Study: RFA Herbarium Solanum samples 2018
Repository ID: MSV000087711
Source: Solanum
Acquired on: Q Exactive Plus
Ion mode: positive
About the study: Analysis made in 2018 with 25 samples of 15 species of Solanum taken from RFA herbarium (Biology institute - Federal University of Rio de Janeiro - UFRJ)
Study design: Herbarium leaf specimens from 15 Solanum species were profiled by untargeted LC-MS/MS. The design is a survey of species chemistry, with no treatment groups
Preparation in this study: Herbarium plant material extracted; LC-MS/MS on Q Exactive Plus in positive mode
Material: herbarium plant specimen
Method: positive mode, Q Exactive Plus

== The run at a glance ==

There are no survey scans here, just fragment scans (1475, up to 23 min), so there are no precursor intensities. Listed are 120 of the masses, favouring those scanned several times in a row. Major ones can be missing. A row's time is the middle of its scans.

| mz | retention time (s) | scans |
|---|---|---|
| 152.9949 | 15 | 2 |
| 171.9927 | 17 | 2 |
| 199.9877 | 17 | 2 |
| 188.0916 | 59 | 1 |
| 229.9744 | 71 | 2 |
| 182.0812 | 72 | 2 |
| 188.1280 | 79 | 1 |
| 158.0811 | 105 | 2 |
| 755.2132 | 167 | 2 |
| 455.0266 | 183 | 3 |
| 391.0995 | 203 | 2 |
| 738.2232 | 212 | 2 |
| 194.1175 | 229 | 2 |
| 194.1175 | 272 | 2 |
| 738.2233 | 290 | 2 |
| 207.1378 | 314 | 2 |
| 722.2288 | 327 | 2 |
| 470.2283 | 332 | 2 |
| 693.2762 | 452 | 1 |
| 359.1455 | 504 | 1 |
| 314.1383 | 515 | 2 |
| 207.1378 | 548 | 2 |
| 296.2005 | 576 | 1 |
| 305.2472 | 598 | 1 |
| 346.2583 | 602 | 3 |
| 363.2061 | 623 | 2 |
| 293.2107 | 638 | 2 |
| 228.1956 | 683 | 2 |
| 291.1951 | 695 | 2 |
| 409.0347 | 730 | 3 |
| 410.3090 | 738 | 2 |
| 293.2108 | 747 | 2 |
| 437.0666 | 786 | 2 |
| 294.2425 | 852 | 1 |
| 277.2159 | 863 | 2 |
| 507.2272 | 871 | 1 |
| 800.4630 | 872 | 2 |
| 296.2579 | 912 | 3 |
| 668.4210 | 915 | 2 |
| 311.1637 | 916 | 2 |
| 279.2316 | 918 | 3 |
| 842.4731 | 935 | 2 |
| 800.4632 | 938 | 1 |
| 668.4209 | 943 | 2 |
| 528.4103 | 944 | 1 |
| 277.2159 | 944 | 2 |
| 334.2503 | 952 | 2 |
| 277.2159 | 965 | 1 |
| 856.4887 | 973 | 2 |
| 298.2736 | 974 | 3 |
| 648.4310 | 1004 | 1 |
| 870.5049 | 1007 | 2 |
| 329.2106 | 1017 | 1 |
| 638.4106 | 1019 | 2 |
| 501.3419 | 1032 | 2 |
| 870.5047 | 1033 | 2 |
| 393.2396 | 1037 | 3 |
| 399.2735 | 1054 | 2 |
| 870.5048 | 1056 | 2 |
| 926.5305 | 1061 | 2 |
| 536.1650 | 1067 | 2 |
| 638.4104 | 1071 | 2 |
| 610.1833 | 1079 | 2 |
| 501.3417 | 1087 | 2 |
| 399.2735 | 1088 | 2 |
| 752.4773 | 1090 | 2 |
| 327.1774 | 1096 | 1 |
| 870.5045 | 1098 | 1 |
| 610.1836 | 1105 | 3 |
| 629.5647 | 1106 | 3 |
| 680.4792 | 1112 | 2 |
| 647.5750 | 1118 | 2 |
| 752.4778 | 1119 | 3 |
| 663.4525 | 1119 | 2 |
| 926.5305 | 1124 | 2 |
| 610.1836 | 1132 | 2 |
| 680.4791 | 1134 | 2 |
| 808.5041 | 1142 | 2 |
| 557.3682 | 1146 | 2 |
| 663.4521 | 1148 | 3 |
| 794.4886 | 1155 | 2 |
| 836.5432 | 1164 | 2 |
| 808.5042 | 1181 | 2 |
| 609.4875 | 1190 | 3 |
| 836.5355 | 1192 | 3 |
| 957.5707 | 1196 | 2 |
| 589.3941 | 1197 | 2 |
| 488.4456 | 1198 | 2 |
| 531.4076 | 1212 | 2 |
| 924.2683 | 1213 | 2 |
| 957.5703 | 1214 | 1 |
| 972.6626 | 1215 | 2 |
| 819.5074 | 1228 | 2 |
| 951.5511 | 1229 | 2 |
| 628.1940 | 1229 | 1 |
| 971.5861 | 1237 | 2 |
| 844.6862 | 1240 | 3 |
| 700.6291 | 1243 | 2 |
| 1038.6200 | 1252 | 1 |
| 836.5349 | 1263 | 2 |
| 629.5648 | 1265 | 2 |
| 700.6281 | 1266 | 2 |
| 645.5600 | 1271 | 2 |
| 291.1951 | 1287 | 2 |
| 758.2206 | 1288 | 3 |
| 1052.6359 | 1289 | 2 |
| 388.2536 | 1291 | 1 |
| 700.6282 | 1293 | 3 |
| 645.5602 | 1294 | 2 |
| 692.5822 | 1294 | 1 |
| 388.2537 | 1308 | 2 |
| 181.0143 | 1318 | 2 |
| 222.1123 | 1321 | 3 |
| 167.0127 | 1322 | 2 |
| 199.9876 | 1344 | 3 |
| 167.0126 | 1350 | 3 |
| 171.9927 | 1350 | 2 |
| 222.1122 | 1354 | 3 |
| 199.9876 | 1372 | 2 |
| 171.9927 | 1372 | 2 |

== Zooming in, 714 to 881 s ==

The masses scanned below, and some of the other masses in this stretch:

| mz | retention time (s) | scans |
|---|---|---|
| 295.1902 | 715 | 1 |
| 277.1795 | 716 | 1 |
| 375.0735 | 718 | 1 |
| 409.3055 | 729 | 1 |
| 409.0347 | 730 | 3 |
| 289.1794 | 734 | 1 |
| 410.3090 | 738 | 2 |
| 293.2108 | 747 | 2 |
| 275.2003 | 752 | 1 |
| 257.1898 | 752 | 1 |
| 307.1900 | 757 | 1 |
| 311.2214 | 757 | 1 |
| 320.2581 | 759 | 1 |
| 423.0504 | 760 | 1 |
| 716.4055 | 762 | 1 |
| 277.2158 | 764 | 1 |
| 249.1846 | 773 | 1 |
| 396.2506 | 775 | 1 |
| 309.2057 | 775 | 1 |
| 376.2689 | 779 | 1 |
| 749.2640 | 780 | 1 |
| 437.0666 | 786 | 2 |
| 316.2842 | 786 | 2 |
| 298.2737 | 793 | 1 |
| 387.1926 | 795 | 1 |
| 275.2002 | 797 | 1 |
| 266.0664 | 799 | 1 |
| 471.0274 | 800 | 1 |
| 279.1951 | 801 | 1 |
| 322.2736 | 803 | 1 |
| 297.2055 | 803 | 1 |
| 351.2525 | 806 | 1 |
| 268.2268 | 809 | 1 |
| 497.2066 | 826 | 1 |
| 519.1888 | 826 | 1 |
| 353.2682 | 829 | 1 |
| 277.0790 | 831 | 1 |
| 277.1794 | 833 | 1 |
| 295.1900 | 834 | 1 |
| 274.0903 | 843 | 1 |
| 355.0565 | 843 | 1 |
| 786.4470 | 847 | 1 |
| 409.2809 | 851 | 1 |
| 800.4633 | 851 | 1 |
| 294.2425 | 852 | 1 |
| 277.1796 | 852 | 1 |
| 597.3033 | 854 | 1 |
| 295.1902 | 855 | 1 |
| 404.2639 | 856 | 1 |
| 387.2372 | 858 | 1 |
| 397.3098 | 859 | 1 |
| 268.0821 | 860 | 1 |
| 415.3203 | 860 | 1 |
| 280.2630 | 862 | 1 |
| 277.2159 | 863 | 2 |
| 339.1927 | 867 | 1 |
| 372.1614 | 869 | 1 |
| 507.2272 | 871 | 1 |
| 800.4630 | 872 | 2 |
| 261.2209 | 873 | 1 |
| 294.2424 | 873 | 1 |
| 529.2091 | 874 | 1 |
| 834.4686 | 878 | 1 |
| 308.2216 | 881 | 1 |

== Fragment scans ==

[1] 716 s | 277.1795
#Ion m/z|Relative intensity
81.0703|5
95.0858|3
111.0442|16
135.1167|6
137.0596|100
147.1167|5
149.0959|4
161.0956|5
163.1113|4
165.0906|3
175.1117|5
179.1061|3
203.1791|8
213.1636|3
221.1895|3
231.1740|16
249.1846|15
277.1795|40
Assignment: Composition C17H25O3+; not identified further.
Annotated peaks:
  81.0703: C6H9+ (loss of C11H16O3)
  111.0442: C6H7O2+ (loss of C11H18O)
  135.1167: C10H15+ (loss of C7H10O3)
  137.0596: C8H9O2+ (loss of C9H16O)
  147.1167: C11H15+ (loss of C6H10O3)
  161.0956: C11H13O+ (loss of C6H12O2)
  163.1113: C11H15O+ (loss of C6H10O2)
  175.1117: C12H15O+ (loss of C5H10O2)
  203.1791: C15H23+ (loss of C2H2O3)
  231.1740: C16H23O+ (loss of CH2O2)
  249.1846: C16H25O2+ (loss of CO)
  277.1795: precursor

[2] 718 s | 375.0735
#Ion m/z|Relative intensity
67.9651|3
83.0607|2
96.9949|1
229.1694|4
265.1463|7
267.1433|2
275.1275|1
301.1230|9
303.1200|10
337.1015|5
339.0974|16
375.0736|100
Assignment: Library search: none. Formula: undetermined. Mass differences fit HCl to 339.0974. Small ions: 83.0607 C4H7N2+.

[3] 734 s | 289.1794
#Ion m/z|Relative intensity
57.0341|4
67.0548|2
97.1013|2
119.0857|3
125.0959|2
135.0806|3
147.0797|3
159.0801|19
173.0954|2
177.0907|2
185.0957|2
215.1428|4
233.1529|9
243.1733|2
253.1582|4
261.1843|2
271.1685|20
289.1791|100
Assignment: Composition C18H25O3+; not identified further.
Annotated peaks:
  57.0341: C3H5O+
  67.0548: C5H7+
  97.1013: C7H13+ (loss of C11H12O3)
  119.0857: C9H11+ (loss of C9H14O3)
  125.0959: C8H13O+ (loss of C10H12O2)
  135.0806: C9H11O+ (loss of C9H14O2)
  147.0797: C10H11O+ (loss of C8H14O2)
  159.0801: C11H11O+ (loss of C7H14O2)
  173.0954: C12H13O+ (loss of C6H12O2)
  177.0907: C11H13O2+ (loss of C7H12O)
  185.0957: C13H13O+ (loss of C5H12O2)
  215.1428: C15H19O+ (loss of C3H6O2)
  233.1529: C15H21O2+ (loss of C3H4O)
  243.1733: C17H23O+ (loss of CH2O2)
  253.1582: C18H21O+ (loss of 2 H2O)
  261.1843: C17H25O2+ (loss of CO)
  271.1685: C18H23O2+ (loss of H2O)
  289.1791: precursor

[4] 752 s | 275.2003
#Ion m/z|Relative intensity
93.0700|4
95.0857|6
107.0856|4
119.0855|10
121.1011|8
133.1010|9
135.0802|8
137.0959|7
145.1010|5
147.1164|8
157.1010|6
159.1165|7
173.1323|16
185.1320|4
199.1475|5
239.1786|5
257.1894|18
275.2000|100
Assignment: Composition C18H27O2+; not identified further. Likely class: Prenol lipids.
Annotated peaks:
  93.0700: C7H9+ (loss of C11H18O2)
  95.0857: C7H11+ (loss of C11H16O2)
  107.0856: C8H11+ (loss of C10H16O2)
  119.0855: C9H11+ (loss of C9H16O2)
  121.1011: C9H13+ (loss of C9H14O2)
  133.1010: C10H13+ (loss of C8H14O2)
  135.0802: C9H11O+ (loss of C9H16O)
  137.0959: C9H13O+ (loss of C9H14O)
  145.1010: C11H13+ (loss of C7H14O2)
  147.1164: C11H15+ (loss of C7H12O2)
  157.1010: C12H13+ (loss of C6H14O2)
  159.1165: C12H15+ (loss of C6H12O2)
  173.1323: C13H17+ (loss of C5H10O2)
  185.1320: C14H17+ (loss of C4H10O2)
  199.1475: C15H19+ (loss of C3H8O2)
  239.1786: C18H23+ (loss of 2 H2O)
  257.1894: C18H25O+ (loss of H2O)
  275.2000: precursor

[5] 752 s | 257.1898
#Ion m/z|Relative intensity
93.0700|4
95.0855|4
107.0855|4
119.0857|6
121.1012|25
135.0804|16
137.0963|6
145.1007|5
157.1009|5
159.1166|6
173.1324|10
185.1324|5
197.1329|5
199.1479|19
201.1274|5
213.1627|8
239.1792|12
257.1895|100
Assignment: Composition C18H25O+; not identified further. Likely class: Prenol lipids.
Annotated peaks:
  93.0700: C7H9+ (loss of C11H16O)
  95.0855: C7H11+ (loss of C11H14O)
  107.0855: C8H11+ (loss of C10H14O)
  119.0857: C9H11+ (loss of C9H14O)
  121.1012: C9H13+ (loss of C9H12O)
  135.0804: C9H11O+ (loss of C9H14)
  137.0963: C9H13O+ (loss of C9H12)
  145.1007: C11H13+ (loss of C7H12O)
  157.1009: C12H13+ (loss of C6H12O)
  159.1166: C12H15+ (loss of C6H10O)
  173.1324: C13H17+ (loss of C5H8O)
  185.1324: C14H17+ (loss of C4H8O)
  197.1329: C15H17+ (loss of C3H8O)
  199.1479: C15H19+ (loss of C3H6O)
  201.1274: C14H17O+ (loss of C4H8)
  213.1627: C16H21+ (loss of C2H4O)
  239.1792: C18H23+ (loss of H2O)
  257.1895: precursor

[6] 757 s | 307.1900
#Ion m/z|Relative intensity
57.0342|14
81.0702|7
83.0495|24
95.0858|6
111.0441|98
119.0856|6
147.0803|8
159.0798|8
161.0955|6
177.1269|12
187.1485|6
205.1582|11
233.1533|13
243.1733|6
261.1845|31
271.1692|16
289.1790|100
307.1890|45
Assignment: Composition C18H27O4+; not identified further.
Annotated peaks:
  57.0342: C3H5O+
  81.0702: C6H9+
  83.0495: C5H7O+
  95.0858: C7H11+
  111.0441: C6H7O2+ (loss of C12H20O2)
  119.0856: C9H11+ (loss of C9H16O4)
  147.0803: C10H11O+ (loss of C8H16O3)
  159.0798: C11H11O+ (loss of C7H16O3)
  161.0955: C11H13O+ (loss of C7H14O3)
  177.1269: C12H17O+ (loss of C6H10O3)
  187.1485: C14H19+ (loss of C4H8O4)
  205.1582: C14H21O+ (loss of C4H6O3)
  233.1533: C15H21O2+ (loss of C3H6O2)
  243.1733: C17H23O+ (loss of CH2O2 + H2O)
  261.1845: C17H25O2+ (loss of CH2O2)
  271.1692: C18H23O2+ (loss of 2 H2O)
  289.1790: C18H25O3+ (loss of H2O)
  307.1890: precursor

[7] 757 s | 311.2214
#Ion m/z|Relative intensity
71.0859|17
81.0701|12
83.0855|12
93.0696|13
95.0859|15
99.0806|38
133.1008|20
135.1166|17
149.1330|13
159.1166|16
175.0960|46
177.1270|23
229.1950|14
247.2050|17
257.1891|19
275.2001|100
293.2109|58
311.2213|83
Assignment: Composition C18H31O4+; not identified further. This ion alone may not settle the call.
Annotated peaks:
  71.0859: C5H11+
  81.0701: C6H9+
  83.0855: C6H11+
  93.0696: C7H9+
  95.0859: C7H11+
  99.0806: C6H11O+
  133.1008: C10H13+ (loss of C8H18O4)
  135.1166: C10H15+ (loss of C8H16O4)
  149.1330: C11H17+ (loss of C7H14O4)
  159.1166: C12H15+
  175.0960: C8H15O4+ (loss of C10H16)
  177.1270: C12H17O+ (loss of C6H14O3)
  229.1950: C17H25+
  247.2050: C17H27O+ (loss of CH2O2 + H2O)
  257.1891: C18H25O+ (loss of 3 H2O)
  275.2001: C18H27O2+ (loss of 2 H2O)
  293.2109: C18H29O3+ (loss of H2O)
  311.2213: precursor

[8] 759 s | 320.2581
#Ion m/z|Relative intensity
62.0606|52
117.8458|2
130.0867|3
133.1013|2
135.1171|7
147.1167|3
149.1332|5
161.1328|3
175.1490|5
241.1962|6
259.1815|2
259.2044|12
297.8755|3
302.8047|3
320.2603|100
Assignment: N-acylethanolamine; NAE 18:4; C20H33NO2; [M+H]+. The chain is known only by its carbons and double bonds.
Annotated peaks:
  62.0606: C2H8NO+
  130.0867: C6H12NO2+ (loss of C14H22)
  133.1013: C10H13+ (loss of C10H21NO2)
  135.1171: C10H15+ (loss of C10H19NO2)
  147.1167: C11H15+ (loss of C9H19NO2)
  149.1332: C11H17+ (loss of C9H17NO2)
  161.1328: C12H17+ (loss of C8H17NO2)
  175.1490: C13H19+ (loss of C7H15NO2)
  320.2603: precursor

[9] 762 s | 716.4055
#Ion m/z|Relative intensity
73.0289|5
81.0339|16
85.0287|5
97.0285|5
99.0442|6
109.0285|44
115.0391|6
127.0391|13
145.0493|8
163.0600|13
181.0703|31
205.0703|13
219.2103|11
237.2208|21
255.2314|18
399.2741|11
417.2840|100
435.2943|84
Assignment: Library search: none. Tentative formulas, best first: C32H62NO16+, score 0.83. If right, neutral C32H58O16, [M+NH4]+. Under C32H62NO16+: peaks explained: 435.2943 C22H43O8+, 417.2840 C22H41O7+, 399.2741 C22H39O6+, 255.2314 C16H31O2+, 237.2208 C16H29O+, 219.2103 C16H27+, 205.0703 C8H13O6+, 181.0703 C6H13O6+, 163.0600 C6H11O5+, 145.0493 C6H9O4+, 127.0391 C6H7O3+, 115.0391 C5H7O3+, 109.0285 C6H5O2+, 99.0442 C5H7O2+, 97.0285 C5H5O2+, 85.0287 C4H5O2+, 81.0339 C5H5O+, 73.0289 C3H5O2+.

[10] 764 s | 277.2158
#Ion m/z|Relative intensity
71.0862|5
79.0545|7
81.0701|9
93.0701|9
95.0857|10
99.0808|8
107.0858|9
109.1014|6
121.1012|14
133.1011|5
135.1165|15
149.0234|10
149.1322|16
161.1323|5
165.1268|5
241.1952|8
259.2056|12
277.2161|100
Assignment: Composition C18H29O2+; not identified further. Likely class: Fatty Acyls.
Annotated peaks:
  71.0862: C5H11+
  79.0545: C6H7+ (loss of C12H22O2)
  81.0701: C6H9+ (loss of C12H20O2)
  93.0701: C7H9+ (loss of C11H20O2)
  95.0857: C7H11+ (loss of C11H18O2)
  99.0808: C6H11O+ (loss of C12H18O)
  107.0858: C8H11+ (loss of C10H18O2)
  109.1014: C8H13+ (loss of C10H16O2)
  121.1012: C9H13+ (loss of C9H16O2)
  133.1011: C10H13+ (loss of C8H16O2)
  135.1165: C10H15+ (loss of C8H14O2)
  149.1322: C11H17+ (loss of C7H12O2)
  161.1323: C12H17+ (loss of C6H12O2)
  165.1268: C11H17O+ (loss of C7H12O)
  241.1952: C18H25+ (loss of 2 H2O)
  259.2056: C18H27O+ (loss of H2O)
  277.2161: precursor

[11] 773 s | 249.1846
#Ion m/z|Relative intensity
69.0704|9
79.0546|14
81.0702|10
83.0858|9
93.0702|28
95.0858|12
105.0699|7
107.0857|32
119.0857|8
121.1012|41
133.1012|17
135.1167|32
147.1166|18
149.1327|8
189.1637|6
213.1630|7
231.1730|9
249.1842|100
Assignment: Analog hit: FA 18:3;O | [M+H-H2O]+ | delta -28.0313 | -C2H4. (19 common, 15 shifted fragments) That gives C16H25O2+. Treat the relationship as a lead only.
Annotated peaks:
  69.0704: C5H9+ (loss of C11H16O2)
  79.0546: C6H7+ (loss of C10H18O2)
  81.0702: C6H9+ (loss of C10H16O2)
  83.0858: C6H11+ (loss of C10H14O2)
  93.0702: C7H9+ (loss of C9H16O2)
  95.0858: C7H11+ (loss of C9H14O2)
  105.0699: C8H9+ (loss of C8H16O2)
  107.0857: C8H11+ (loss of C8H14O2)
  119.0857: C9H11+ (loss of C7H14O2)
  121.1012: C9H13+ (loss of C7H12O2)
  133.1012: C10H13+ (loss of C6H12O2)
  135.1167: C10H15+ (loss of C6H10O2)
  147.1166: C11H15+ (loss of C5H10O2)
  149.1327: C11H17+ (loss of C5H8O2)
  189.1637: C14H21+ (loss of C2H4O2)
  213.1630: C16H21+ (loss of 2 H2O)
  249.1842: precursor

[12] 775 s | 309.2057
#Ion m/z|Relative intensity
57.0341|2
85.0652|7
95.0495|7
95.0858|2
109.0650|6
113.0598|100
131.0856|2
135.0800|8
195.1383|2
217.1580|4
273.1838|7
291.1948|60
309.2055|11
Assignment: Composition C18H29O4+; not identified further.
Annotated peaks:
  85.0652: C5H9O+
  95.0495: C6H7O+
  109.0650: C7H9O+
  113.0598: C6H9O2+ (loss of C12H20O2)
  135.0800: C9H11O+ (loss of C9H18O3)
  217.1580: C15H21O+ (loss of C3H8O3)
  273.1838: C18H25O2+ (loss of 2 H2O)
  291.1948: C18H27O3+ (loss of H2O)
  309.2055: precursor

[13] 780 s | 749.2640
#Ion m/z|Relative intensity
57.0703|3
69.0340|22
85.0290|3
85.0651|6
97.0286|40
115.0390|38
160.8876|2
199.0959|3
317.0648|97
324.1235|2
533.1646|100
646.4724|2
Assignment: C36H45O17+ fits the precursor's mass; [M+H]+ of C36H44O17. Structure not assigned.
Annotated peaks:
  69.0340: C4H5O+
  85.0651: C5H9O+
  97.0286: C5H5O2+
  115.0390: C5H7O3+
  317.0648: C16H13O7+
  533.1646: C26H29O12+

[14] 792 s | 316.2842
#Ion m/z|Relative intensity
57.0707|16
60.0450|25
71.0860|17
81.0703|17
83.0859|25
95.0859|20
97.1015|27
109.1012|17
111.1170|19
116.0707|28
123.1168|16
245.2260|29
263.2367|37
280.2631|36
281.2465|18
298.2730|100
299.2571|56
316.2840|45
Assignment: Composition C18H38NO3+; not identified further.
Annotated peaks:
  57.0707: C4H9+
  71.0860: C5H11+
  81.0703: C6H9+
  83.0859: C6H11+
  95.0859: C7H11+
  97.1015: C7H13+
  109.1012: C8H13+
  111.1170: C8H15+
  123.1168: C9H15+
  245.2260: C18H29+
  263.2367: C18H31O+ (loss of 2 H2O + NH3)
  280.2631: C18H34NO+ (loss of 2 H2O)
  281.2465: C18H33O2+ (loss of H2O + NH3)
  298.2730: C18H36NO2+ (loss of H2O)
  299.2571: C18H35O3+ (loss of NH3)
  316.2840: precursor

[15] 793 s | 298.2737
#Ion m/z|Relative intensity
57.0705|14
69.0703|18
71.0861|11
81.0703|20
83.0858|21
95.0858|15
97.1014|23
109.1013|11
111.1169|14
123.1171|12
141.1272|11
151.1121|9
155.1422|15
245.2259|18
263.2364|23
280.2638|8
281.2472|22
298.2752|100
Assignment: Composition C18H36NO2+; not identified further.
Annotated peaks:
  57.0705: C4H9+
  69.0703: C5H9+
  71.0861: C5H11+
  81.0703: C6H9+
  83.0858: C6H11+
  95.0858: C7H11+
  97.1014: C7H13+
  109.1013: C8H13+ (loss of C10H23NO2)
  111.1169: C8H15+ (loss of C10H21NO2)
  123.1171: C9H15+ (loss of C9H21NO2)
  141.1272: C9H17O+ (loss of C9H19NO)
  151.1121: C10H15O+
  155.1422: C10H19O+ (loss of C8H17NO)
  245.2259: C18H29+ (loss of 2 H2O + NH3)
  263.2364: C18H31O+ (loss of H2O + NH3)
  280.2638: C18H34NO+ (loss of H2O)
  281.2472: C18H33O2+ (loss of NH3)
  298.2752: precursor

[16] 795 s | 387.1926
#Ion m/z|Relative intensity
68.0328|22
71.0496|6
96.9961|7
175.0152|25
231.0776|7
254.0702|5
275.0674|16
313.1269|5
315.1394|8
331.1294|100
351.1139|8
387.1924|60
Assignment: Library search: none. Tentative formulas, best first: C19H32O6P+, score 0.32; C24H28NaO3+, score 0.11. Mass differences fit C4H8 to 331.1294.

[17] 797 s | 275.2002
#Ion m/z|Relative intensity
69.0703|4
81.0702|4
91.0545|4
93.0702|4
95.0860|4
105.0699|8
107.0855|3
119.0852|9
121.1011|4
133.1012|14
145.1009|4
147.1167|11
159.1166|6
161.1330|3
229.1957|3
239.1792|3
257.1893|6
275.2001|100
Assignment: Composition C18H27O2+; not identified further. Likely class: Fatty Acyls.
Annotated peaks:
  69.0703: C5H9+
  81.0702: C6H9+ (loss of C12H18O2)
  91.0545: C7H7+ (loss of C11H20O2)
  93.0702: C7H9+ (loss of C11H18O2)
  95.0860: C7H11+ (loss of C11H16O2)
  105.0699: C8H9+ (loss of C10H18O2)
  107.0855: C8H11+ (loss of C10H16O2)
  119.0852: C9H11+ (loss of C9H16O2)
  121.1011: C9H13+ (loss of C9H14O2)
  133.1012: C10H13+ (loss of C8H14O2)
  145.1009: C11H13+ (loss of C7H14O2)
  147.1167: C11H15+ (loss of C7H12O2)
  159.1166: C12H15+ (loss of C6H12O2)
  161.1330: C12H17+ (loss of C6H10O2)
  229.1957: C17H25+ (loss of CH2O2)
  239.1792: C18H23+ (loss of 2 H2O)
  257.1893: C18H25O+ (loss of H2O)
  275.2001: precursor

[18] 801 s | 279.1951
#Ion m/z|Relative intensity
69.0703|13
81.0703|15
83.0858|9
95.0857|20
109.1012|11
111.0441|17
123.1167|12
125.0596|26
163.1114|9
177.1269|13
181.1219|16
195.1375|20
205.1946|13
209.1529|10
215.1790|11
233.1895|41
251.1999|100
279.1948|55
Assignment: Composition C17H27O3+; not identified further.
Annotated peaks:
  69.0703: C5H9+
  81.0703: C6H9+ (loss of C11H18O3)
  83.0858: C6H11+ (loss of C11H16O3)
  95.0857: C7H11+ (loss of C10H16O3)
  109.1012: C8H13+ (loss of C9H14O3)
  111.0441: C6H7O2+ (loss of C11H20O)
  123.1167: C9H15+ (loss of C8H12O3)
  125.0596: C7H9O2+ (loss of C10H18O)
  163.1114: C11H15O+ (loss of C6H12O2)
  177.1269: C12H17O+ (loss of C5H10O2)
  181.1219: C11H17O2+ (loss of C6H10O)
  195.1375: C12H19O2+ (loss of C5H8O)
  205.1946: C15H25+ (loss of C2H2O3)
  209.1529: C13H21O2+ (loss of C4H6O)
  215.1790: C16H23+ (loss of CH2O2 + H2O)
  233.1895: C16H25O+ (loss of CH2O2)
  251.1999: C16H27O2+ (loss of CO)
  279.1948: precursor

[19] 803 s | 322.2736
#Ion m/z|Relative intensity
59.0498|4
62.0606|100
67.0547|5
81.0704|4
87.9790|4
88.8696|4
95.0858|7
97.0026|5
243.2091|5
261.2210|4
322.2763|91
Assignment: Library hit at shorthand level: NAE 18:3 | C20H35NO2 | [M+H]+. The chain is known only by its carbons and double bonds. Belongs to N-acylethanolamine.
Annotated peaks:
  62.0606: C2H8NO+
  81.0704: C6H9+
  95.0858: C7H11+
  261.2210: C18H29O+ (loss of C2H7NO)
  322.2763: precursor

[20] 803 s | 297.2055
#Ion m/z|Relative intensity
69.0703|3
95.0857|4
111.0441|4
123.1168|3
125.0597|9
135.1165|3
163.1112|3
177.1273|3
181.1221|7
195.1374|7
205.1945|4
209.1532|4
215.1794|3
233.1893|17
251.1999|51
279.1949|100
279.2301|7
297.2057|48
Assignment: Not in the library, but it fragments like a known compound (CC(C(=O)O)=C1CCC2(C)CCC(O)C(C)C2C1=O) offset by +30.0470 = +C2H6. 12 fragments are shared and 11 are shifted. Ion C17H29O4+, neutral C17H28O4. The link is tentative.
Annotated peaks:
  69.0703: C5H9+
  95.0857: C7H11+
  123.1168: C9H15+ (loss of C8H14O4)
  135.1165: C10H15+ (loss of C7H14O4)
  177.1273: C12H17O+ (loss of C5H12O3)
  205.1945: C15H25+ (loss of C2H4O4)
  215.1794: C16H23+
  233.1893: C16H25O+ (loss of CH2O2 + H2O)
  251.1999: C16H27O2+ (loss of CH2O2)
  279.1949: C17H27O3+ (loss of H2O)
  297.2057: precursor

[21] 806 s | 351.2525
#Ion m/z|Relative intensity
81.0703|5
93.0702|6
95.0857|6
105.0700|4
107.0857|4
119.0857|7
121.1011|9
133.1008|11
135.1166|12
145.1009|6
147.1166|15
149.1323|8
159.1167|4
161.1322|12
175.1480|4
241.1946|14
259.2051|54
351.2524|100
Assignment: Probably MG 18:4, C21H34O4, as [M+H]+.
Annotated peaks:
  81.0703: C6H9+
  93.0702: C7H9+
  95.0857: C7H11+
  105.0700: C8H9+
  107.0857: C8H11+
  119.0857: C9H11+
  121.1011: C9H13+
  133.1008: C10H13+
  135.1166: C10H15+
  145.1009: C11H13+
  147.1166: C11H15+
  149.1323: C11H17+
  159.1167: C12H15+ (loss of C9H20O4)
  161.1322: C12H17+ (loss of C9H18O4)
  175.1480: C13H19+ (loss of C8H16O4)
  241.1946: C18H25+
  259.2051: C18H27O+ (loss of C3H8O3)
  351.2524: precursor

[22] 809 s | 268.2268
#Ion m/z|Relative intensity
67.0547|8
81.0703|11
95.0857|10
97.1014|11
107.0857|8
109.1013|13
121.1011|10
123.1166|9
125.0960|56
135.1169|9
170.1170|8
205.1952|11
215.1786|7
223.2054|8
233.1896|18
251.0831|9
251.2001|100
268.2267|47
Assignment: Composition C16H30NO2+; not identified further.
Annotated peaks:
  67.0547: C5H7+
  81.0703: C6H9+ (loss of C10H21NO2)
  95.0857: C7H11+ (loss of C9H19NO2)
  97.1014: C7H13+ (loss of C9H17NO2)
  107.0857: C8H11+ (loss of C8H19NO2)
  109.1013: C8H13+ (loss of C8H17NO2)
  121.1011: C9H13+ (loss of C7H17NO2)
  123.1166: C9H15+ (loss of C7H15NO2)
  125.0960: C8H13O+ (loss of C8H17NO)
  135.1169: C10H15+ (loss of C6H15NO2)
  170.1170: C9H16NO2+ (loss of C7H14)
  205.1952: C15H25+ (loss of CH5NO2)
  215.1786: C16H23+ (loss of 2 H2O + NH3)
  223.2054: C15H27O+ (loss of CH3NO)
  233.1896: C16H25O+ (loss of H2O + NH3)
  251.2001: C16H27O2+ (loss of NH3)
  268.2267: precursor

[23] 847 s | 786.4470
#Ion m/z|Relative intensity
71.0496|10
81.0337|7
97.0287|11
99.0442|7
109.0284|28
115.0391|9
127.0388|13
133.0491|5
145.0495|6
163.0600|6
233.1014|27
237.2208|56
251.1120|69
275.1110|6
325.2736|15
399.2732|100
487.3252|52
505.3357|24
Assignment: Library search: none. Formula: undetermined. Small ions: 163.0600 C6H11O5+, 145.0495 C6H9O4+, 127.0388 C6H7O3+, 115.0391 C5H7O3+, 109.0284 C6H5O2+, 99.0442 C5H7O2+, 97.0287 C5H5O2+, 81.0337 C5H5O+.

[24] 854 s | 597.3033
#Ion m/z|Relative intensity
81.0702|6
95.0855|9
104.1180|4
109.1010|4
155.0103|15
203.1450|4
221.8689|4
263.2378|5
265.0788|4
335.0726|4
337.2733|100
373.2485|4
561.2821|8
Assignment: Tentatively the lipid LPI 18:2 (C27H49O12P, [M+H]+).
Annotated peaks:
  81.0702: C6H9+
  95.0855: C7H11+
  155.0103: C3H8O5P+
  335.0726: C9H20O11P+
  337.2733: C21H37O3+
  561.2821: C27H46O10P+ (loss of 2 H2O)

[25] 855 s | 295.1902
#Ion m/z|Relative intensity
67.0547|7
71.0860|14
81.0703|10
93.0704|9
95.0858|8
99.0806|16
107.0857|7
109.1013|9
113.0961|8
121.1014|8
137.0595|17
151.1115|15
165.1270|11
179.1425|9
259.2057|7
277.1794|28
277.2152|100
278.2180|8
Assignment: Ion C17H27O4+, likely [M+H]+ of C17H26O4; structure open.
Annotated peaks:
  67.0547: C5H7+
  71.0860: C5H11+
  81.0703: C6H9+
  93.0704: C7H9+
  95.0858: C7H11+
  99.0806: C6H11O+ (loss of C11H16O3)
  107.0857: C8H11+ (loss of C9H16O4)
  109.1013: C8H13+ (loss of C9H14O4)
  113.0961: C7H13O+ (loss of C10H14O3)
  121.1014: C9H13+ (loss of C8H14O4)
  137.0595: C8H9O2+ (loss of C9H18O2)
  151.1115: C10H15O+ (loss of C7H12O3)
  165.1270: C11H17O+ (loss of C6H10O3)
  179.1425: C12H19O+ (loss of C5H8O3)
  277.1794: C17H25O3+ (loss of H2O)
Ranked candidates for C17H26O4 [M+H]+:
  0.08 6-Gingerol, CCCCCC(O)CC(=O)CCc1ccc(O)c(OC)c1
  0.03 Nordihydrocapsiate, COc1cc(COC(=O)CCCCCC(C)C)ccc1O
  0.89 none of these

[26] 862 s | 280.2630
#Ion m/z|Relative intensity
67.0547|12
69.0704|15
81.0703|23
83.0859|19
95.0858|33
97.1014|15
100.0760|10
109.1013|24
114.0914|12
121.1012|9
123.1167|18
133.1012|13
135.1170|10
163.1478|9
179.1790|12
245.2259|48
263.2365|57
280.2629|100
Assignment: Ion C18H34NO+, likely [M+H]+ of C18H33NO; structure open.
Annotated peaks:
  67.0547: C5H7+
  69.0704: C5H9+
  81.0703: C6H9+ (loss of C12H25NO)
  83.0859: C6H11+ (loss of C12H23NO)
  95.0858: C7H11+ (loss of C11H23NO)
  97.1014: C7H13+ (loss of C11H21NO)
  100.0760: C5H10NO+ (loss of C13H24)
  109.1013: C8H13+ (loss of C10H21NO)
  114.0914: C6H12NO+ (loss of C12H22)
  121.1012: C9H13+ (loss of C9H21NO)
  123.1167: C9H15+ (loss of C9H19NO)
  133.1012: C10H13+
  135.1170: C10H15+ (loss of C8H19NO)
  163.1478: C12H19+ (loss of C6H15NO)
  179.1790: C13H23+ (loss of C5H11NO)
  245.2259: C18H29+ (loss of H2O + NH3)
  263.2365: C18H31O+ (loss of NH3)
  280.2629: precursor

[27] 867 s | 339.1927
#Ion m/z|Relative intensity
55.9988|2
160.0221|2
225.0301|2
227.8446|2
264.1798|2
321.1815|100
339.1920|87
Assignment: [M+Na]+ of C20H28O3; best candidate, uncertain: CC(C)(O)c1ccc2c(c1)CCC1C(C)(C(=O)O)CCCC21C. Likely class: Prenol lipids.
Annotated peaks:
  321.1815: C20H26NaO2+ (loss of H2O)
  339.1920: precursor
Ranked candidates for C20H28O3 [M+Na]+:
  0.56 CC(C)(O)c1ccc2c(c1)CCC1C(C)(C(=O)O)CCCC21C
  0.09 CC(C)c1ccc2c(c1)C(O)CC1C(C)(C(=O)O)CCCC21C
  0.35 none of these

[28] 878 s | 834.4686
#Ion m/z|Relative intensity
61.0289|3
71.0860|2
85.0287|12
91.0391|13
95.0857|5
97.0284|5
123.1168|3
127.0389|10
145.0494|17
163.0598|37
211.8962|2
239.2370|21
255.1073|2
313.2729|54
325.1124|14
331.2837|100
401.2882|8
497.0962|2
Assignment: Ion C37H72NO19+, likely [M+NH4]+ of C37H68O19; structure open. Likely class: Glycerolipids.
Annotated peaks:
  85.0287: C4H5O2+
  91.0391: C3H7O3+
  95.0857: C7H11+
  97.0284: C5H5O2+
  127.0389: C6H7O3+
  145.0494: C6H9O4+
  163.0598: C6H11O5+
  239.2370: C16H31O+
  313.2729: C19H37O3+
  325.1124: C12H21O10+
  331.2837: C19H39O4+

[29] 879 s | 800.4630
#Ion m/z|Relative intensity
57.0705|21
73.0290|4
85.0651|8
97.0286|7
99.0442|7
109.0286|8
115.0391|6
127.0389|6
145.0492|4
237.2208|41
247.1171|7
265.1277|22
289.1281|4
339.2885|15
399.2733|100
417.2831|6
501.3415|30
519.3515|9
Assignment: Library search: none. Formula: undetermined. Small ions: 127.0389 C6H7O3+, 115.0391 C5H7O3+, 109.0286 C6H5O2+, 99.0442 C5H7O2+, 97.0286 C5H5O2+, 85.0651 C5H9O+.

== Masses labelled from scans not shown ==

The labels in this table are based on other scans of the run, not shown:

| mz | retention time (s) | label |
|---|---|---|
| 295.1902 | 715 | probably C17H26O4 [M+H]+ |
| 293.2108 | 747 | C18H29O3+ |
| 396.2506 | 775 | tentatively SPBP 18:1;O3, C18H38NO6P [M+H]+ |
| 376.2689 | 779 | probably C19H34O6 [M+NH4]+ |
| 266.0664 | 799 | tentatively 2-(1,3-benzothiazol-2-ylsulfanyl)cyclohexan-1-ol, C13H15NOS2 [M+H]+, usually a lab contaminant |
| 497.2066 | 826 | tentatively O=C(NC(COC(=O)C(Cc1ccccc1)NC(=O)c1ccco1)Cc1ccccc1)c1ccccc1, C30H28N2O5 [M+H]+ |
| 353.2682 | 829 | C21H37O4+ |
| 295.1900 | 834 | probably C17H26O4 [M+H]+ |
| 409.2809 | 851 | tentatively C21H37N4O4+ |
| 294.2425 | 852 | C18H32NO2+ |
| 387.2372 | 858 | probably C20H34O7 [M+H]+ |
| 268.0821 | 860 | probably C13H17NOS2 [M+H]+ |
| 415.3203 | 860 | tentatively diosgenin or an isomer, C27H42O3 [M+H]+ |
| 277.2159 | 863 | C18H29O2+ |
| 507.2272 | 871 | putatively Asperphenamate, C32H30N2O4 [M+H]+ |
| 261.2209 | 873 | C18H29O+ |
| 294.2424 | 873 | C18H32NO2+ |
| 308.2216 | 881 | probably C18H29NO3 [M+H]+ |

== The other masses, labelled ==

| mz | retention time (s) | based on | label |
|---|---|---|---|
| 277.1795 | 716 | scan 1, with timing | probably [M+H-H2O]+ of the molecule that gives 295.1902 (C17H26O4) |
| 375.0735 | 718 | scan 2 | not assigned |
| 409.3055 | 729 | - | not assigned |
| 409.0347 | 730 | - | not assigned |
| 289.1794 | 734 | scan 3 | C18H25O3+ |
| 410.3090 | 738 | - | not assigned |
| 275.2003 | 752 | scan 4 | C18H27O2+ |
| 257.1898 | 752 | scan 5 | C18H25O+ |
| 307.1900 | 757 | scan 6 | C18H27O4+ |
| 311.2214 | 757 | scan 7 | probably C18H31O4+ |
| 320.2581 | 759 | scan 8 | NAE 18:4, C20H33NO2 [M+H]+ |
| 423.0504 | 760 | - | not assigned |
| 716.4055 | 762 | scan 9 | not assigned |
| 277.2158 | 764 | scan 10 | C18H29O2+ |
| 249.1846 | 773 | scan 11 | C16H25O2+ |
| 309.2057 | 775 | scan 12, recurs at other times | C18H29O4+ (perhaps background, or a peak's tail) |
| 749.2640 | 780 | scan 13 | probably C36H44O17 [M+H]+ |
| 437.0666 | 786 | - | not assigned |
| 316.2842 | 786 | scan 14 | C18H38NO3+ |
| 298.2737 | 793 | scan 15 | C18H36NO2+ |
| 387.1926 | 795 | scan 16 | not assigned |
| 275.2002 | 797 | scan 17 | C18H27O2+ |
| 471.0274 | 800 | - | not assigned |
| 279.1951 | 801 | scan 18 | C17H27O3+ |
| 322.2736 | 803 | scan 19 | putatively NAE 18:3, C20H35NO2 [M+H]+ |
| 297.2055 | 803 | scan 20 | C17H29O4+ |
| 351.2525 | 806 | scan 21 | likely MG 18:4, C21H34O4 [M+H]+ |
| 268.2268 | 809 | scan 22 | C16H30NO2+ |
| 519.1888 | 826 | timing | probably [M+Na]+ of the molecule that gives 497.2066 (C30H28N2O5) |
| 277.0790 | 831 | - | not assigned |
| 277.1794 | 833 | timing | probably [M+H-H2O]+ of the molecule that gives 295.1900 (C17H26O4) |
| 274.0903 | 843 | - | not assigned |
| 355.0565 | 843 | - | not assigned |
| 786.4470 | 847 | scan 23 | not assigned |
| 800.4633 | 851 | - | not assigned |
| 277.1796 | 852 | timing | probably [M+H-H2O]+ of the molecule that gives 295.1902 (C17H26O4) |
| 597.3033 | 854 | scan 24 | tentatively LPI 18:2, C27H49O12P [M+H]+ |
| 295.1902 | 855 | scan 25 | probably C17H26O4 [M+H]+ |
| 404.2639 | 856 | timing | probably [M+NH4]+ of the molecule that gives 387.2372 (C20H34O7) |
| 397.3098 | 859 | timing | probably [M+H-H2O]+ of the molecule that gives 415.3203 (tentatively diosgenin or an isomer) |
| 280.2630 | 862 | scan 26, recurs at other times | probably C18H33NO [M+H]+ (perhaps background, or a peak's tail) |
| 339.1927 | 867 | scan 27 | tentatively CC(C)(O)c1ccc2c(c1)CCC1C(C)(C(=O)O)CCCC21C, C20H28O3 [M+Na]+ |
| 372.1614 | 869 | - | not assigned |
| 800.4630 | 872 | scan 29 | not assigned |
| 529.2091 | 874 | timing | probably [M+Na]+ of the molecule that gives 507.2272 (putatively Asperphenamate) |
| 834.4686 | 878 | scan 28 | probably C37H68O19 [M+NH4]+ |

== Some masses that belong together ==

- At 715 s, 2 masses probably come from one molecule, C17H26O4: 295.1902 [M+H]+ and 277.1795 [M+H-H2O]+.
- At 826 s, 2 masses probably come from one molecule, tentatively O=C(NC(COC(=O)C(Cc1ccccc1)NC(=O)c1ccco1)Cc1ccccc1)c1ccccc1 (C30H28N2O5): 497.2066 [M+H]+ and 519.1888 [M+Na]+.
- At 834 s, 2 masses probably come from one molecule, C17H26O4: 295.1900 [M+H]+ and 277.1794 [M+H-H2O]+.
- At 855 s, 2 masses probably come from one molecule, C17H26O4: 295.1902 [M+H]+ and 277.1796 [M+H-H2O]+.
- At 858 s, 2 masses probably come from one molecule, C20H34O7: 387.2372 [M+H]+ and 404.2639 [M+NH4]+.
- At 860 s, 2 masses probably come from one molecule, tentatively diosgenin or an isomer (C27H42O3): 415.3203 [M+H]+ and 397.3098 [M+H-H2O]+.
- At 871 s, 2 masses probably come from one molecule, putatively Asperphenamate (C32H30N2O4): 507.2272 [M+H]+ and 529.2091 [M+Na]+.